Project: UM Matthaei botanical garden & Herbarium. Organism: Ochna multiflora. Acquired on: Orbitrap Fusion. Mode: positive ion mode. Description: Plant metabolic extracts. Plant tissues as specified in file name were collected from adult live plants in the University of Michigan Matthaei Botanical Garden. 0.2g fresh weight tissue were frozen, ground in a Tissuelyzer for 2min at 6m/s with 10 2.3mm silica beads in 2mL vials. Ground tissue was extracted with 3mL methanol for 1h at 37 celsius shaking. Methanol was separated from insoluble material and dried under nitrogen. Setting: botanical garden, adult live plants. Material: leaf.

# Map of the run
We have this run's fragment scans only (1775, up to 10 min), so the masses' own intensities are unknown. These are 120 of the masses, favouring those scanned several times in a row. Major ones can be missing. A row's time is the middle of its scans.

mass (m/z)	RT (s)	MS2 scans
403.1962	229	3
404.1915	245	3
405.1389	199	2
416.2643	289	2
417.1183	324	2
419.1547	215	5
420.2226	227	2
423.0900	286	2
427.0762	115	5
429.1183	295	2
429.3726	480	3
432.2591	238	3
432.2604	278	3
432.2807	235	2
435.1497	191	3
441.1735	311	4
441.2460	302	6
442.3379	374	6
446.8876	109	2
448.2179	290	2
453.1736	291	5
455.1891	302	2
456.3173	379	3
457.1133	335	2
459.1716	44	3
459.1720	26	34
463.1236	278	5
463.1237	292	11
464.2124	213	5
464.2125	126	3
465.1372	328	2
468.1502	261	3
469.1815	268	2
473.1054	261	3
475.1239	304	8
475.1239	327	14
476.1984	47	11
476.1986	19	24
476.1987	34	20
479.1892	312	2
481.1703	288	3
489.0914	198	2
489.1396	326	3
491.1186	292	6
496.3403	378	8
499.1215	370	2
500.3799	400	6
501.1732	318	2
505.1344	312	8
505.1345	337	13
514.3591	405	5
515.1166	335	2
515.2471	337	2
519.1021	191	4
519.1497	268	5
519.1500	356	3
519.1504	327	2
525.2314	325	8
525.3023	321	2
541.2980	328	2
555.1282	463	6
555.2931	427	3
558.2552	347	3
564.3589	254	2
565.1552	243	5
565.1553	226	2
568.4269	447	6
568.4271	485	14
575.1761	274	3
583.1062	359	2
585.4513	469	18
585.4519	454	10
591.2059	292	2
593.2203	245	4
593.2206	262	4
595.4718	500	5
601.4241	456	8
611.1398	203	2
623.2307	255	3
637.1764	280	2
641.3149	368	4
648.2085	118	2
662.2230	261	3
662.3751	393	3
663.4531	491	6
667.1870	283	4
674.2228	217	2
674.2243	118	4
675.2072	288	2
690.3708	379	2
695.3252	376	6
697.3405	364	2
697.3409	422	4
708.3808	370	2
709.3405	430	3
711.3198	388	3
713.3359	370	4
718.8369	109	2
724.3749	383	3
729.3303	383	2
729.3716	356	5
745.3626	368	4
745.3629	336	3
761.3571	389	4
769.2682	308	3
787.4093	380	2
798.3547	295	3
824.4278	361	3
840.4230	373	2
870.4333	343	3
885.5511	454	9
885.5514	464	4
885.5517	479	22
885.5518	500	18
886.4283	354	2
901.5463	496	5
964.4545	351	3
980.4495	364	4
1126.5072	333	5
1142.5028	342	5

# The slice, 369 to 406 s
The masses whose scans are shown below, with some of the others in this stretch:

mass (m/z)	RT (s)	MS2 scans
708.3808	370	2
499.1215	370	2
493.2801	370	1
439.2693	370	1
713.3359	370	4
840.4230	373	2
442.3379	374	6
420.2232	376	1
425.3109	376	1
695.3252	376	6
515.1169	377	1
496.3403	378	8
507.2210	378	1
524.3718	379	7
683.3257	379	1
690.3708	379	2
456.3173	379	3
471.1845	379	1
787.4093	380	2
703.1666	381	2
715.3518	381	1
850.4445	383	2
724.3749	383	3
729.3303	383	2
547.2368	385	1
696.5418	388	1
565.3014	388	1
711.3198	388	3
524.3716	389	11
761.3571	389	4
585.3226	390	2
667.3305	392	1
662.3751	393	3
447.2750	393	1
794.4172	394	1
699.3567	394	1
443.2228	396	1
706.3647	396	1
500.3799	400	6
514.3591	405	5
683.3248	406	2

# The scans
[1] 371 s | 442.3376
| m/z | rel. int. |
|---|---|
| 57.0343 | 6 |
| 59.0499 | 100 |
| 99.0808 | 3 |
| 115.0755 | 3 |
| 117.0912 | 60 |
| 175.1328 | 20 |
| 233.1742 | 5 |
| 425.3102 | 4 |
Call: [M+NH4]+ of C21H44O8, probably PPG (7), CC(O)COC(C)COC(C)COC(C)COC(C)COC(C)COC(C)CO. (p = 0.86). Class: Organooxygen compounds.
Ranked candidates for C21H44O8 [M+NH4]+:
- PPG (7), CC(O)COC(C)COC(C)COC(C)COC(C)COC(C)COC(C)CO: 0.86
- CC(O)COCC(C)OCC(C)OCC(C)OCC(C)OCC(C)OCC(C)O: 0.03
- something else: 0.11
Peak formulas, by exact mass:
- 425.3102 = C21H45O8+ loss of NH3
- 175.1328 = C9H19O3+
- 117.0912 = C6H13O2+
- 59.0499 = C3H7O+
- 57.0343 = C3H5O+

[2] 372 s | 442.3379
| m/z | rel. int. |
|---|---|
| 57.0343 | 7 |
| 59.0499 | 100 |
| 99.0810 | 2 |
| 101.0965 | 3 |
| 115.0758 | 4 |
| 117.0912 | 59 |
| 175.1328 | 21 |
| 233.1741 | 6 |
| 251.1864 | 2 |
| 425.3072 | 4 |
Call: [M+NH4]+ of C21H44O8, probably PPG (7), CC(O)COC(C)COC(C)COC(C)COC(C)COC(C)COC(C)CO. (p = 0.86). Class: Organooxygen compounds.
Ranked candidates for C21H44O8 [M+NH4]+:
- PPG (7), CC(O)COC(C)COC(C)COC(C)COC(C)COC(C)COC(C)CO: 0.86
- CC(O)COCC(C)OCC(C)OCC(C)OCC(C)OCC(C)OCC(C)O: 0.03
- something else: 0.11
Peak formulas, by exact mass:
- 175.1328 = C9H19O3+
- 117.0912 = C6H13O2+
- 59.0499 = C3H7O+
- 57.0343 = C3H5O+

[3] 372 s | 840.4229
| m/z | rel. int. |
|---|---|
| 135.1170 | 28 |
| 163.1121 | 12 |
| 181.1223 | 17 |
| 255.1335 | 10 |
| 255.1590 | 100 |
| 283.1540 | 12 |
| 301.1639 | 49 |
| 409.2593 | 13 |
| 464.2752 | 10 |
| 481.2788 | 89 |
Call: Small ions: 163.1121 C11H15O+, 135.1170 C10H15+.

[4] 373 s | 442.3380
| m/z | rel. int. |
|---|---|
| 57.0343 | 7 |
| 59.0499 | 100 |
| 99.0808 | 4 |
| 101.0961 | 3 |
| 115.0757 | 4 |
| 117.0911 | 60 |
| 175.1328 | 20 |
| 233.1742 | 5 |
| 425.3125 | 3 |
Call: [M+NH4]+ of C21H44O8, probably PPG (7), CC(O)COC(C)COC(C)COC(C)COC(C)COC(C)COC(C)CO. (p = 0.86). Class: Organooxygen compounds.
Ranked candidates for C21H44O8 [M+NH4]+:
- PPG (7), CC(O)COC(C)COC(C)COC(C)COC(C)COC(C)COC(C)CO: 0.86
- CC(O)COCC(C)OCC(C)OCC(C)OCC(C)OCC(C)OCC(C)O: 0.03
- something else: 0.11
Peak formulas, by exact mass:
- 175.1328 = C9H19O3+
- 117.0911 = C6H13O2+
- 99.0808 = C6H11O+
- 59.0499 = C3H7O+
- 57.0343 = C3H5O+

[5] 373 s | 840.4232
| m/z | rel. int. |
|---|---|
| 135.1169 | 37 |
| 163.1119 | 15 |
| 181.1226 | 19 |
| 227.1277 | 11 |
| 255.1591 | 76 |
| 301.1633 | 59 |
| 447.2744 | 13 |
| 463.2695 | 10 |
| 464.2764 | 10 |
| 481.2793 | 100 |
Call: Small ions: 163.1119 C11H15O+, 135.1169 C10H15+.

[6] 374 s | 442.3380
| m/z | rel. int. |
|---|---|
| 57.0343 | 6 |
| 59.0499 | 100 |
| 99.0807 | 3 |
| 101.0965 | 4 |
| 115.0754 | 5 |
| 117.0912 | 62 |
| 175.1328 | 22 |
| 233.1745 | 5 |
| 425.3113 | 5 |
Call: [M+NH4]+ of C21H44O8, probably PPG (7), CC(O)COC(C)COC(C)COC(C)COC(C)COC(C)COC(C)CO. (p = 0.86). Class: Organooxygen compounds.
Ranked candidates for C21H44O8 [M+NH4]+:
- PPG (7), CC(O)COC(C)COC(C)COC(C)COC(C)COC(C)COC(C)CO: 0.86
- CC(O)COCC(C)OCC(C)OCC(C)OCC(C)OCC(C)OCC(C)O: 0.03
- something else: 0.11
Peak formulas, by exact mass:
- 425.3113 = C21H45O8+ loss of NH3
- 233.1745 = C12H25O4+
- 175.1328 = C9H19O3+
- 117.0912 = C6H13O2+
- 115.0754 = C6H11O2+
- 59.0499 = C3H7O+
- 57.0343 = C3H5O+

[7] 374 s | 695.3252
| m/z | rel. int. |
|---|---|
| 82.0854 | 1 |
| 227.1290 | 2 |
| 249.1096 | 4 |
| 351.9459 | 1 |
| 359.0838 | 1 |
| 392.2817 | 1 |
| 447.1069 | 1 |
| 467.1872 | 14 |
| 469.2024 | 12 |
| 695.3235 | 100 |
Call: Composition C33H52NaO14+; not identified further. Another ion of the same compound would help confirm this.

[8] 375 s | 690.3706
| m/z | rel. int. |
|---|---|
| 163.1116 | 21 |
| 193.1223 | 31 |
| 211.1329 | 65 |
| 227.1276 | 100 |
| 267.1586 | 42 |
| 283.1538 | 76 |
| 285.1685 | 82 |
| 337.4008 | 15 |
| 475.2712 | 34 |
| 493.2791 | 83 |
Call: C33H56NO14+; most likely C33H52O14 as [M+NH4]+. No structure assigned. (p = 0.96).
Peak formulas, by exact mass:
- 493.2791 = C27H41O8+
- 283.1538 = C15H23O5+
- 267.1586 = C15H23O4+
- 227.1276 = C12H19O4+
- 211.1329 = C12H19O3+
- 193.1223 = C12H17O2+
- 163.1116 = C11H15O+

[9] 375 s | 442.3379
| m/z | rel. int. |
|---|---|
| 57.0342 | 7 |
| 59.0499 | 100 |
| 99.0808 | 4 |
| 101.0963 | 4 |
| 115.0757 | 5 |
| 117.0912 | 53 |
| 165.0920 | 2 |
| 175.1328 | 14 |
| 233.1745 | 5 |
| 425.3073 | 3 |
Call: [M+NH4]+ of C21H44O8, probably PPG (7), CC(O)COC(C)COC(C)COC(C)COC(C)COC(C)COC(C)CO. (p = 0.86). Class: Organooxygen compounds.
Ranked candidates for C21H44O8 [M+NH4]+:
- PPG (7), CC(O)COC(C)COC(C)COC(C)COC(C)COC(C)COC(C)CO: 0.86
- CC(O)COCC(C)OCC(C)OCC(C)OCC(C)OCC(C)OCC(C)O: 0.03
- something else: 0.11
Peak formulas, by exact mass:
- 233.1745 = C12H25O4+
- 175.1328 = C9H19O3+
- 117.0912 = C6H13O2+
- 115.0757 = C6H11O2+
- 101.0963 = C6H13O+
- 99.0808 = C6H11O+
- 59.0499 = C3H7O+
- 57.0342 = C3H5O+

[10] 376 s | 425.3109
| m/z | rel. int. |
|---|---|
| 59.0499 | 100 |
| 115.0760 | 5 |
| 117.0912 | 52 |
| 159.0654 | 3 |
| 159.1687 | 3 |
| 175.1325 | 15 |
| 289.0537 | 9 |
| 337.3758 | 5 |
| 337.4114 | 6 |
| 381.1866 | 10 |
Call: Comes out with scan 1, and together they fit one molecule, C21H44O8, as [M+NH4]+ there and [M+H]+ here. Best structure, with high confidence: PPG (7), CC(O)COC(C)COC(C)COC(C)COC(C)COC(C)COC(C)CO (C21H44O8, [M+H]+). (p = 0.94). Class: Organooxygen compounds.
Ranked candidates for C21H44O8 [M+H]+:
- PPG (7), CC(O)COC(C)COC(C)COC(C)COC(C)COC(C)COC(C)CO: 0.94
- something else: 0.06
Peak formulas, by exact mass:
- 175.1325 = C9H19O3+
- 117.0912 = C6H13O2+
- 115.0760 = C6H11O2+
- 59.0499 = C3H7O+

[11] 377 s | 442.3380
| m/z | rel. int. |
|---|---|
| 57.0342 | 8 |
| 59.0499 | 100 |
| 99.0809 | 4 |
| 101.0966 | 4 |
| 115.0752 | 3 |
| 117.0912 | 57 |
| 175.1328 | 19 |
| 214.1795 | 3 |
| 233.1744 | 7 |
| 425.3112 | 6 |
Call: [M+NH4]+ of C21H44O8, probably PPG (7), CC(O)COC(C)COC(C)COC(C)COC(C)COC(C)COC(C)CO. (p = 0.86).
Ranked candidates for C21H44O8 [M+NH4]+:
- PPG (7), CC(O)COC(C)COC(C)COC(C)COC(C)COC(C)COC(C)CO: 0.86
- CC(O)COCC(C)OCC(C)OCC(C)OCC(C)OCC(C)OCC(C)O: 0.03
- something else: 0.11
Peak formulas, by exact mass:
- 425.3112 = C21H45O8+ loss of NH3
- 233.1744 = C12H25O4+
- 175.1328 = C9H19O3+
- 117.0912 = C6H13O2+
- 99.0809 = C6H11O+
- 59.0499 = C3H7O+
- 57.0342 = C3H5O+

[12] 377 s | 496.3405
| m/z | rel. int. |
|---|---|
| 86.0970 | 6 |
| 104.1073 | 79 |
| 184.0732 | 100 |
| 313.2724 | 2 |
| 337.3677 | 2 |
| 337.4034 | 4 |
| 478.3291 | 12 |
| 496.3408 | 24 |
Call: Fragments are those of a lysophosphatidylcholine. Mass fits LPC 16:0, C24H50NO7P, as [M+H]+.
Peak formulas, by exact mass:
- 496.3408 = C24H51NO7P+ precursor
- 478.3291 = C24H49NO6P+ loss of H2O
- 184.0732 = C5H15NO4P+
- 104.1073 = C5H14NO+
- 86.0970 = C5H12N+

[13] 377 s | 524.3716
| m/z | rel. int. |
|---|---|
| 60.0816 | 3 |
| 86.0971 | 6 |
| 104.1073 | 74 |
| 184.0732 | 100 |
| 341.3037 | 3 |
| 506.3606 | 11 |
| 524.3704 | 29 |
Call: lysophosphatidylcholine; LPC 18:0; C26H54NO7P; [M+H]+. The spectrum gives chain length, not branching or attachment site.
Peak formulas, by exact mass:
- 524.3704 = C26H55NO7P+ precursor
- 506.3606 = C26H53NO6P+ loss of H2O
- 184.0732 = C5H15NO4P+
- 104.1073 = C5H14NO+
- 86.0971 = C5H12N+

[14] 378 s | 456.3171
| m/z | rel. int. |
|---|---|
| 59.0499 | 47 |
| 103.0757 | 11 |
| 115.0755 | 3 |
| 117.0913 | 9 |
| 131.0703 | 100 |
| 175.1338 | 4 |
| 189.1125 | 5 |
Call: C21H46NO9+; most likely C21H42O9 as [M+NH4]+. No structure assigned. (p = 0.99).
Ranked candidates for C21H42O9 [M+NH4]+:
- CC(O)COC(C)COC(C)COC(C)COC(C)COC(C)COC(C)C(=O)O (in silico): 0.15
- CC(O)COC(C)COC(C)COC(C)COC(C)COC(C)COCCC(=O)O: 0.05
- something else: 0.80
Peak formulas, by exact mass:
- 189.1125 = C9H17O4+
- 175.1338 = C9H19O3+
- 131.0703 = C6H11O3+
- 117.0913 = C6H13O2+
- 103.0757 = C5H11O2+
- 59.0499 = C3H7O+

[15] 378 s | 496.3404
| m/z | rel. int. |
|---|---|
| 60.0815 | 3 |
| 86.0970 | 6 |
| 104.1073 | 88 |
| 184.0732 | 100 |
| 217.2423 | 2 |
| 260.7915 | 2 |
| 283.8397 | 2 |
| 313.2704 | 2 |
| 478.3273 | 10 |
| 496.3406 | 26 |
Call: [M+H]+ of LPC 16:0, C24H50NO7P (rule-based lipid annotation).
Peak formulas, by exact mass:
- 496.3406 = C24H51NO7P+ precursor
- 184.0732 = C5H15NO4P+
- 104.1073 = C5H14NO+
- 86.0970 = C5H12N+

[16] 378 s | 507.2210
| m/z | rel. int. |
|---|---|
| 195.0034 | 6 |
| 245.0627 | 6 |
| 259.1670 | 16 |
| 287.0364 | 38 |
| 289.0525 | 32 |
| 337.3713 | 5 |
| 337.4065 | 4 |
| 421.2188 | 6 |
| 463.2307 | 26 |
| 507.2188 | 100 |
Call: C24H36NaO10+; most likely C24H36O10 as [M+Na]+. No structure assigned. (p = 0.81).
Peak formulas, by exact mass:
- 507.2188 = C24H36NaO10+ precursor
- 463.2307 = C23H36NaO8+ loss of CO2
- 289.0525 = C9H14NaO9+
- 259.1670 = C15H24NaO2+
- 245.0627 = C8H14NaO7+

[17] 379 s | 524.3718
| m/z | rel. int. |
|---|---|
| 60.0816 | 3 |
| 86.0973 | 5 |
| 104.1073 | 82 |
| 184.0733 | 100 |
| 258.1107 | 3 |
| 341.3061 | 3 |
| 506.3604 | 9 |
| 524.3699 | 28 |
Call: lysophosphatidylcholine; LPC 18:0; C26H54NO7P; [M+H]+.
Peak formulas, by exact mass:
- 524.3699 = C26H55NO7P+ precursor
- 506.3604 = C26H53NO6P+ loss of H2O
- 184.0733 = C5H15NO4P+
- 104.1073 = C5H14NO+
- 86.0973 = C5H12N+

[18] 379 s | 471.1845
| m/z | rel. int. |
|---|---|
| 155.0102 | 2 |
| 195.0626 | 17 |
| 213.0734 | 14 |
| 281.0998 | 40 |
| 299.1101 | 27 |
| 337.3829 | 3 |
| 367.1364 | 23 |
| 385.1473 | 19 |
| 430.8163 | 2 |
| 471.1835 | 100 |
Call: [M+Na]+ of C20H32O11, probably CC(O)CC(=O)OC(C)CC(=O)OC(C)CC(=O)OC(C)CC(=O)OC(C)CC(=O)O. (p = 0.78).
Ranked candidates for C20H32O11 [M+Na]+:
- CC(O)CC(=O)OC(C)CC(=O)OC(C)CC(=O)OC(C)CC(=O)OC(C)CC(=O)O: 0.78
- something else: 0.22
Peak formulas, by exact mass:
- 471.1835 = C20H32NaO11+ precursor
- 385.1473 = C16H26NaO9+ loss of C4H6O2
- 367.1364 = C16H24NaO8+
- 299.1101 = C12H20NaO7+
- 281.0998 = C12H18NaO6+
- 213.0734 = C8H14NaO5+
- 195.0626 = C8H12NaO4+

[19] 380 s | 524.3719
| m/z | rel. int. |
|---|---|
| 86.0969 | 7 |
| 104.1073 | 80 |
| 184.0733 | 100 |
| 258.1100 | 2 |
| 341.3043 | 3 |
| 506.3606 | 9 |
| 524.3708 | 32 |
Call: Fragments are those of a lysophosphatidylcholine. Mass fits LPC 18:0, C26H54NO7P, as [M+H]+.
Peak formulas, by exact mass:
- 524.3708 = C26H55NO7P+ precursor
- 506.3606 = C26H53NO6P+ loss of H2O
- 184.0733 = C5H15NO4P+
- 104.1073 = C5H14NO+
- 86.0969 = C5H12N+

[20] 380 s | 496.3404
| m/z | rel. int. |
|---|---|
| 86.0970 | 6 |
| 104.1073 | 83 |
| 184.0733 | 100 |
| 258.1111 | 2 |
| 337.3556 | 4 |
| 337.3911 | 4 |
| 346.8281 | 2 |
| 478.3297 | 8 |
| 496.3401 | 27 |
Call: Lipid: LPC 16:0 (C24H50NO7P, [M+H]+).
Peak formulas, by exact mass:
- 496.3401 = C24H51NO7P+ precursor
- 478.3297 = C24H49NO6P+ loss of H2O
- 184.0733 = C5H15NO4P+
- 104.1073 = C5H14NO+
- 86.0970 = C5H12N+

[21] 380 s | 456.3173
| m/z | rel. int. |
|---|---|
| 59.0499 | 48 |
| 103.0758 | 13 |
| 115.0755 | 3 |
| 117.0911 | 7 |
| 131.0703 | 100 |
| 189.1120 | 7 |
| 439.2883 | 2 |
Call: C21H46NO9+; most likely C21H42O9 as [M+NH4]+. No structure assigned. (p = 0.99). Class: Organooxygen compounds.
Ranked candidates for C21H42O9 [M+NH4]+:
- CC(O)COC(C)COC(C)COC(C)COC(C)COC(C)COC(C)C(=O)O (in silico): 0.15
- CC(O)COC(C)COC(C)COC(C)COC(C)COC(C)COCCC(=O)O: 0.05
- something else: 0.80
Peak formulas, by exact mass:
- 189.1120 = C9H17O4+
- 131.0703 = C6H11O3+
- 117.0911 = C6H13O2+
- 103.0758 = C5H11O2+
- 59.0499 = C3H7O+

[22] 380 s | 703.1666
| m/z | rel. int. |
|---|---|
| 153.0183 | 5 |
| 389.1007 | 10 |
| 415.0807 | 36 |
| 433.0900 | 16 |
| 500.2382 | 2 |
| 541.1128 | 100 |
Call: C36H31O15+; most likely C36H30O15 as [M+H]+. No structure assigned. (p = 0.90). Class: Flavonoids.
Peak formulas, by exact mass:
- 541.1128 = C30H21O10+
- 415.0807 = C24H15O7+
- 153.0183 = C7H5O4+

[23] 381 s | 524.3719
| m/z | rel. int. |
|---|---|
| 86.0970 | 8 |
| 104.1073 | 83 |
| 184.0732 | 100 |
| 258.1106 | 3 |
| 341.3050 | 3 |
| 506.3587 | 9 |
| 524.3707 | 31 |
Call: lysophosphatidylcholine; LPC 18:0; C26H54NO7P; [M+H]+.
Peak formulas, by exact mass:
- 524.3707 = C26H55NO7P+ precursor
- 184.0732 = C5H15NO4P+
- 104.1073 = C5H14NO+
- 86.0970 = C5H12N+

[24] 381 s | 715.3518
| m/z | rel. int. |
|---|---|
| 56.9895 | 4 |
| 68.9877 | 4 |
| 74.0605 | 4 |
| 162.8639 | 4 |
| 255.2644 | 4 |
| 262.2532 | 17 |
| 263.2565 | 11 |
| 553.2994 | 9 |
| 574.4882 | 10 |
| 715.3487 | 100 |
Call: Neutral losses: C6H10O5 to 553.2994. Small ions: 74.0605 C3H8NO+.

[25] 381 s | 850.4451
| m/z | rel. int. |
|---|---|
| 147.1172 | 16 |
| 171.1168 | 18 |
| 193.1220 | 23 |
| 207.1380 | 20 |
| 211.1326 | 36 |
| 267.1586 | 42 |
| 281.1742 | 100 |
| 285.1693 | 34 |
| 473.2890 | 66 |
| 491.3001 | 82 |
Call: Small ions: 171.1168 C13H15+, 147.1172 C11H15+.

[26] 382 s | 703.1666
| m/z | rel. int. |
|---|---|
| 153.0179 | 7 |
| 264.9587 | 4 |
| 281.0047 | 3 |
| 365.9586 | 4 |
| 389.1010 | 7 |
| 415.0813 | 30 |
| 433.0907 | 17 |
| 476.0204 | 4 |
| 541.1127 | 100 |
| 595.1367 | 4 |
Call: C36H31O15+; most likely C36H30O15 as [M+H]+. No structure assigned. (p = 0.89).
Peak formulas, by exact mass:
- 541.1127 = C30H21O10+
- 415.0813 = C24H15O7+
- 153.0179 = C7H5O4+

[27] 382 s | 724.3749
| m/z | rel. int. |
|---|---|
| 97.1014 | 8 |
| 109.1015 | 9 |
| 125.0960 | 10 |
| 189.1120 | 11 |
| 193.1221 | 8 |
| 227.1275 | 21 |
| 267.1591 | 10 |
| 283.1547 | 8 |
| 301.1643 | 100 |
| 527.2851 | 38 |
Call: C33H58NO16+; most likely C33H54O16 as [M+NH4]+. No structure assigned. (p = 0.86).
Peak formulas, by exact mass:
- 527.2851 = C27H43O10+
- 301.1643 = C15H25O6+
- 283.1547 = C15H23O5+
- 267.1591 = C15H23O4+
- 227.1275 = C12H19O4+
- 193.1221 = C12H17O2+
- 189.1120 = C9H17O4+
- 125.0960 = C8H13O+
- 109.1015 = C8H13+
- 97.1014 = C7H13+

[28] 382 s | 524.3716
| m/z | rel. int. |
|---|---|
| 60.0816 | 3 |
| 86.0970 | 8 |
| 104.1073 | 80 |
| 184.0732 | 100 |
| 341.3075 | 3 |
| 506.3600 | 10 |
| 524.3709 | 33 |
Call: [M+H]+ of LPC 18:0, C26H54NO7P (rule-based lipid annotation). The spectrum gives chain length, not branching or attachment site.
Peak formulas, by exact mass:
- 524.3709 = C26H55NO7P+ precursor
- 506.3600 = C26H53NO6P+ loss of H2O
- 184.0732 = C5H15NO4P+
- 104.1073 = C5H14NO+
- 86.0970 = C5H12N+

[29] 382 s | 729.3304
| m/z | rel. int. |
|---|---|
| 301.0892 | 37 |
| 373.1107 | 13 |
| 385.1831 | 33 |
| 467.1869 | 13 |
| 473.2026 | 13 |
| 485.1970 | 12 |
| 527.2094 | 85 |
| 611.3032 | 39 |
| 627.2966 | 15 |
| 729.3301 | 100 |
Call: Appears at about the same time as scan 27, and the two masses fit one molecule, C33H54O16, as [M+NH4]+ there and [M+Na]+ here. That would make the ion C33H54NaO16+.
Peak formulas, by exact mass:
- 729.3301 = C33H54NaO16+ precursor
- 611.3032 = C29H48NaO12+
- 527.2094 = C23H36NaO12+
- 473.2026 = C22H33O11+
- 385.1831 = C17H30NaO8+
- 373.1107 = C14H22NaO10+
- 301.0892 = C11H18NaO8+

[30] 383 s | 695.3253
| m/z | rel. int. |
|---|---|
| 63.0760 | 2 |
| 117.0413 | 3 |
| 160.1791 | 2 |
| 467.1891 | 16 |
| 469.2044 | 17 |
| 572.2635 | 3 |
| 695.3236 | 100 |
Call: Comes out with scan 8, and together they fit one molecule, C33H52O14, as [M+NH4]+ there and [M+Na]+ here. The ion is then C33H52NaO14+.
Peak formulas, by exact mass:
- 695.3236 = C33H52NaO14+ precursor
- 572.2635 = C31H40O10+•
- 469.2044 = C21H34NaO10+
- 467.1891 = C21H32NaO10+

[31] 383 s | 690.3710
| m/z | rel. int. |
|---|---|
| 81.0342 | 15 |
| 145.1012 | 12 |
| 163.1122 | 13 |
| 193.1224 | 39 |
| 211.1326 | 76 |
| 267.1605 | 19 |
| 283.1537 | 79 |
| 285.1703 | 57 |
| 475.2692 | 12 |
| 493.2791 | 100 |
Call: C33H56NO14+; most likely C33H52O14 as [M+NH4]+. No structure assigned. (p = 0.97).
Peak formulas, by exact mass:
- 493.2791 = C27H41O8+
- 285.1703 = C15H25O5+
- 283.1537 = C15H23O5+
- 267.1605 = C15H23O4+
- 211.1326 = C12H19O3+
- 193.1224 = C12H17O2+
- 163.1122 = C11H15O+
- 145.1012 = C11H13+
- 81.0342 = C5H5O+

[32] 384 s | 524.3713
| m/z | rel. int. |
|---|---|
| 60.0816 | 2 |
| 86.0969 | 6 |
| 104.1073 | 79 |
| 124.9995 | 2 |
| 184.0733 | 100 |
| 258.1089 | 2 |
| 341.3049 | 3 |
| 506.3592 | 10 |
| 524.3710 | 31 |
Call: Lipid: LPC 18:0 (C26H54NO7P, [M+H]+).
Peak formulas, by exact mass:
- 524.3710 = C26H55NO7P+ precursor
- 184.0733 = C5H15NO4P+
- 104.1073 = C5H14NO+
- 86.0969 = C5H12N+

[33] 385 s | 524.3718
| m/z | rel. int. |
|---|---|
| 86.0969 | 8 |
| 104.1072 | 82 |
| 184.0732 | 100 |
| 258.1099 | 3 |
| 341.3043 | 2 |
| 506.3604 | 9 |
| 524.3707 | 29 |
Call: LPC 18:0, C26H54NO7P, [M+H]+; lysophosphatidylcholine by its class-specific fragments.
Peak formulas, by exact mass:
- 524.3707 = C26H55NO7P+ precursor
- 506.3604 = C26H53NO6P+ loss of H2O
- 184.0732 = C5H15NO4P+
- 104.1072 = C5H14NO+
- 86.0969 = C5H12N+

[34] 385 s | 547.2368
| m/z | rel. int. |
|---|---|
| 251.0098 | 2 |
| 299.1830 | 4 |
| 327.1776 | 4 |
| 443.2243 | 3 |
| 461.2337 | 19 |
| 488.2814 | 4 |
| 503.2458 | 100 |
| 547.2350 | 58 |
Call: Best ion formula, uncertain: C23H40NaO13+. (p = 0.59).
Peak formulas, by exact mass:
- 547.2350 = C23H40NaO13+ precursor
- 503.2458 = C22H40NaO11+ loss of CO2
- 327.1776 = C15H28NaO6+
- 299.1830 = C14H28NaO5+

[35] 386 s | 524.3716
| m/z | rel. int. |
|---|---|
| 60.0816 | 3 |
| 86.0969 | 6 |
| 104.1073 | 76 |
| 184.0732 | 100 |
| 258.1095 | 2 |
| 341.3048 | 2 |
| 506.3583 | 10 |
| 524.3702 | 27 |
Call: lysophosphatidylcholine; LPC 18:0; C26H54NO7P; [M+H]+.
Peak formulas, by exact mass:
- 524.3702 = C26H55NO7P+ precursor
- 184.0732 = C5H15NO4P+
- 104.1073 = C5H14NO+
- 86.0969 = C5H12N+

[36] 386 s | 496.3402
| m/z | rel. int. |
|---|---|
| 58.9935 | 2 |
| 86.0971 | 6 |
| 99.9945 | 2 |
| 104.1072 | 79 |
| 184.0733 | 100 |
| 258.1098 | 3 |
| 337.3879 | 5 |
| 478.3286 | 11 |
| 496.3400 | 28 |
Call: LPC 16:0, C24H50NO7P, [M+H]+; lysophosphatidylcholine by its class-specific fragments.
Peak formulas, by exact mass:
- 496.3400 = C24H51NO7P+ precursor
- 478.3286 = C24H49NO6P+ loss of H2O
- 184.0733 = C5H15NO4P+
- 104.1072 = C5H14NO+
- 86.0971 = C5H12N+

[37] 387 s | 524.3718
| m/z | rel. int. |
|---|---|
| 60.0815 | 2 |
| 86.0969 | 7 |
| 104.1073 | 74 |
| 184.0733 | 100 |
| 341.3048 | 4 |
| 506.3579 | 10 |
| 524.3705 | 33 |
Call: [M+H]+ of LPC 18:0, C26H54NO7P (rule-based lipid annotation).
Peak formulas, by exact mass:
- 524.3705 = C26H55NO7P+ precursor
- 184.0733 = C5H15NO4P+
- 104.1073 = C5H14NO+
- 86.0969 = C5H12N+

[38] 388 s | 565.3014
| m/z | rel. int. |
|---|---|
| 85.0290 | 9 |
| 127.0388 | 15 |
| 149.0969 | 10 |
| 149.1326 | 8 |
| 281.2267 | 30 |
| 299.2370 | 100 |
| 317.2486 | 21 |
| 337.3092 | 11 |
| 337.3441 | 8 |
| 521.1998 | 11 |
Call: C30H45O10+; most likely C30H44O10 as [M+H]+. No structure assigned. (p = 0.94). Class: Steroids and steroid derivatives.
Peak formulas, by exact mass:
- 317.2486 = C21H33O2+
- 299.2370 = C21H31O+
- 281.2267 = C21H29+
- 149.1326 = C11H17+
- 149.0969 = C10H13O+
- 127.0388 = C6H7O3+
- 85.0290 = C4H5O2+

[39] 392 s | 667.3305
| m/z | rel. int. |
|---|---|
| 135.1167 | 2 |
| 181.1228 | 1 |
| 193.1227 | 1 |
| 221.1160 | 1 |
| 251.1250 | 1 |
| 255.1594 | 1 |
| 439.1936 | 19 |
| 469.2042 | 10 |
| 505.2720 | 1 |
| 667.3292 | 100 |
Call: Best ion formula, uncertain: C32H52NaO13+. (p = 0.68).
Peak formulas, by exact mass:
- 667.3292 = C32H52NaO13+ precursor
- 469.2042 = C21H34NaO10+
- 439.1936 = C20H32NaO9+
- 255.1594 = C14H23O4+
- 251.1250 = C12H20NaO4+
- 135.1167 = C10H15+

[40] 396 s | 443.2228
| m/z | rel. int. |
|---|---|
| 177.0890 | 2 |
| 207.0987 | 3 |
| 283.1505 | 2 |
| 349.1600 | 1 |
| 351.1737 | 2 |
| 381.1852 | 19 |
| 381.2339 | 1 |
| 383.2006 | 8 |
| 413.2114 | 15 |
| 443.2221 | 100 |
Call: Tentatively COCOCN(COC)c1nc(N(COC)COC)nc(N(COC)COC)n1 or a related isomer (C16H32N6O7, [M+Na]+). (p = 0.51).
Ranked candidates for C16H32N6O7 [M+Na]+:
- COCOCN(COC)c1nc(N(COC)COC)nc(N(COC)COC)n1: 0.27
- COCN(COC)c1nc(N(COC)COC)nc(N(COC)COCCO)n1 (in silico): 0.12
- something else: 0.61
Peak formulas, by exact mass:
- 443.2221 = C16H32N6NaO7+ precursor
- 413.2114 = C15H30N6NaO6+ loss of CH2O
- 383.2006 = C14H28N6NaO5+ loss of C2H4O2
- 381.1852 = C14H26N6NaO5+ loss of C2H6O2

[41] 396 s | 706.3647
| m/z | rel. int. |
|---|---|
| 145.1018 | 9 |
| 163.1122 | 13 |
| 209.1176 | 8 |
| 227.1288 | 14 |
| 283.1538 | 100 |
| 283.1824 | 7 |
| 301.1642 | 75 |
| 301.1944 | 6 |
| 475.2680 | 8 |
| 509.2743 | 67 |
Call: A weak lead: MGDG 24:5;O5, C33H52O15, [M+NH4]+. (p = 0.54).
Peak formulas, by exact mass:
- 509.2743 = C27H41O9+
- 301.1642 = C15H25O6+
- 283.1538 = C15H23O5+
- 227.1288 = C12H19O4+
- 209.1176 = C12H17O3+
- 163.1122 = C11H15O+
- 145.1018 = C11H13+

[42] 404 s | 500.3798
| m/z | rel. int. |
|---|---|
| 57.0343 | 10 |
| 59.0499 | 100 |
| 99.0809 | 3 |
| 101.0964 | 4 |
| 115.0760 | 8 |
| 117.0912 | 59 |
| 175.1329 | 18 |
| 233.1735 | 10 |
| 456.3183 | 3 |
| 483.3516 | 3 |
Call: [M+NH4]+ of C24H50O9, probably PPG (8), CC(O)COC(C)COC(C)COC(C)COC(C)COC(C)COC(C)COC(C)CO. (p = 0.72). Class: Organooxygen compounds.
Ranked candidates for C24H50O9 [M+NH4]+:
- PPG (8), CC(O)COC(C)COC(C)COC(C)COC(C)COC(C)COC(C)COC(C)CO: 0.72
- CC(O)COC(C)COC(C)COC(C)COCC(C)OCC(C)OCC(C)OCC(C)O: 0.06
- something else: 0.22
Peak formulas, by exact mass:
- 175.1329 = C9H19O3+
- 117.0912 = C6H13O2+
- 115.0760 = C6H11O2+
- 59.0499 = C3H7O+
- 57.0343 = C3H5O+

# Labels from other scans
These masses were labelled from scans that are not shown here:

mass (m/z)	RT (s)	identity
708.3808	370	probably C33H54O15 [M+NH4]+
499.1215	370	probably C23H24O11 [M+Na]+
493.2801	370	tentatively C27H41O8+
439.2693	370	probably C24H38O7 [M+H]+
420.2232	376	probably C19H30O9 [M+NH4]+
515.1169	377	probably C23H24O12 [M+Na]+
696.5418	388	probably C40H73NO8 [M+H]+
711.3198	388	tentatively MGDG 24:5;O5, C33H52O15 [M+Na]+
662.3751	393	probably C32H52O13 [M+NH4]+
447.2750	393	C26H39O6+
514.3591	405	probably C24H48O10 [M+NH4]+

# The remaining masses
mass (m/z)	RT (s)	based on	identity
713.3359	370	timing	probably [M+Na]+ of the molecule that gives 708.3808 (C33H54O15)
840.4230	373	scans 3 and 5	unknown
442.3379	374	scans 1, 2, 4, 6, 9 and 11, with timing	probably [M+NH4]+ of the molecule that gives 425.3109 (PPG (7)), usually a lab contaminant
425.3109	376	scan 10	PPG (7), C21H44O8 [M+H]+, usually a lab contaminant
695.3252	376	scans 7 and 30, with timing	probably [M+Na]+ of the molecule that gives 690.3708 (C33H52O14)
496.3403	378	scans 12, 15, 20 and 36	LPC 16:0, C24H50NO7P [M+H]+
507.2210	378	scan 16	probably C24H36O10 [M+Na]+
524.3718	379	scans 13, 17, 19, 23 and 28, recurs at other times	LPC 18:0, C26H54NO7P [M+H]+ (perhaps background, or a peak's tail)
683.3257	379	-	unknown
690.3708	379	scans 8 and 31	probably C33H52O14 [M+NH4]+
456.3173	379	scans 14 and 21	probably C21H42O9 [M+NH4]+
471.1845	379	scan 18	likely CC(O)CC(=O)OC(C)CC(=O)OC(C)CC(=O)OC(C)CC(=O)OC(C)CC(=O)O, C20H32O11 [M+Na]+
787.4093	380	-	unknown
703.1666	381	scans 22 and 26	probably C36H30O15 [M+H]+
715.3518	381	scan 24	unknown
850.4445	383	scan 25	unknown
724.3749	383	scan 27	probably C33H54O16 [M+NH4]+
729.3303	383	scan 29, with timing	probably [M+Na]+ of the molecule that gives 724.3749 (C33H54O16)
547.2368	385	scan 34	tentatively C23H40NaO13+
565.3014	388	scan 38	probably C30H44O10 [M+H]+
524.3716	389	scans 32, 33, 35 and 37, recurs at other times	LPC 18:0, C26H54NO7P [M+H]+ (perhaps background, or a peak's tail)
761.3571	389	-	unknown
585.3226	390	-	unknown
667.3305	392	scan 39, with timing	probably [M+Na]+ of the molecule that gives 662.3751 (C32H52O13)
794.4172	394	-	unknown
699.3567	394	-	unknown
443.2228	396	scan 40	tentatively COCOCN(COC)c1nc(N(COC)COC)nc(N(COC)COC)n1 or an isomer, C16H32N6O7 [M+Na]+, usually a lab contaminant
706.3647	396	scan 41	tentatively MGDG 24:5;O5, C33H52O15 [M+NH4]+
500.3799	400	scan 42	likely PPG (8), C24H50O9 [M+NH4]+, usually a lab contaminant
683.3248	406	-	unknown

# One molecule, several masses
- At 370 s, 2 masses probably come from one molecule, C33H54O15: 708.3808 [M+NH4]+ and 713.3359 [M+Na]+.
- At 376 s, 2 masses probably come from one molecule, PPG (7) (C21H44O8), usually a lab contaminant: 425.3109 [M+H]+ and 442.3379 [M+NH4]+.
- At 379 s, 2 masses probably come from one molecule, C33H52O14: 690.3708 [M+NH4]+ and 695.3252 [M+Na]+.
- At 383 s, 2 masses probably come from one molecule, C33H54O16: 724.3749 [M+NH4]+ and 729.3303 [M+Na]+.
- At 393 s, 2 masses probably come from one molecule, C32H52O13: 662.3751 [M+NH4]+ and 667.3305 [M+Na]+.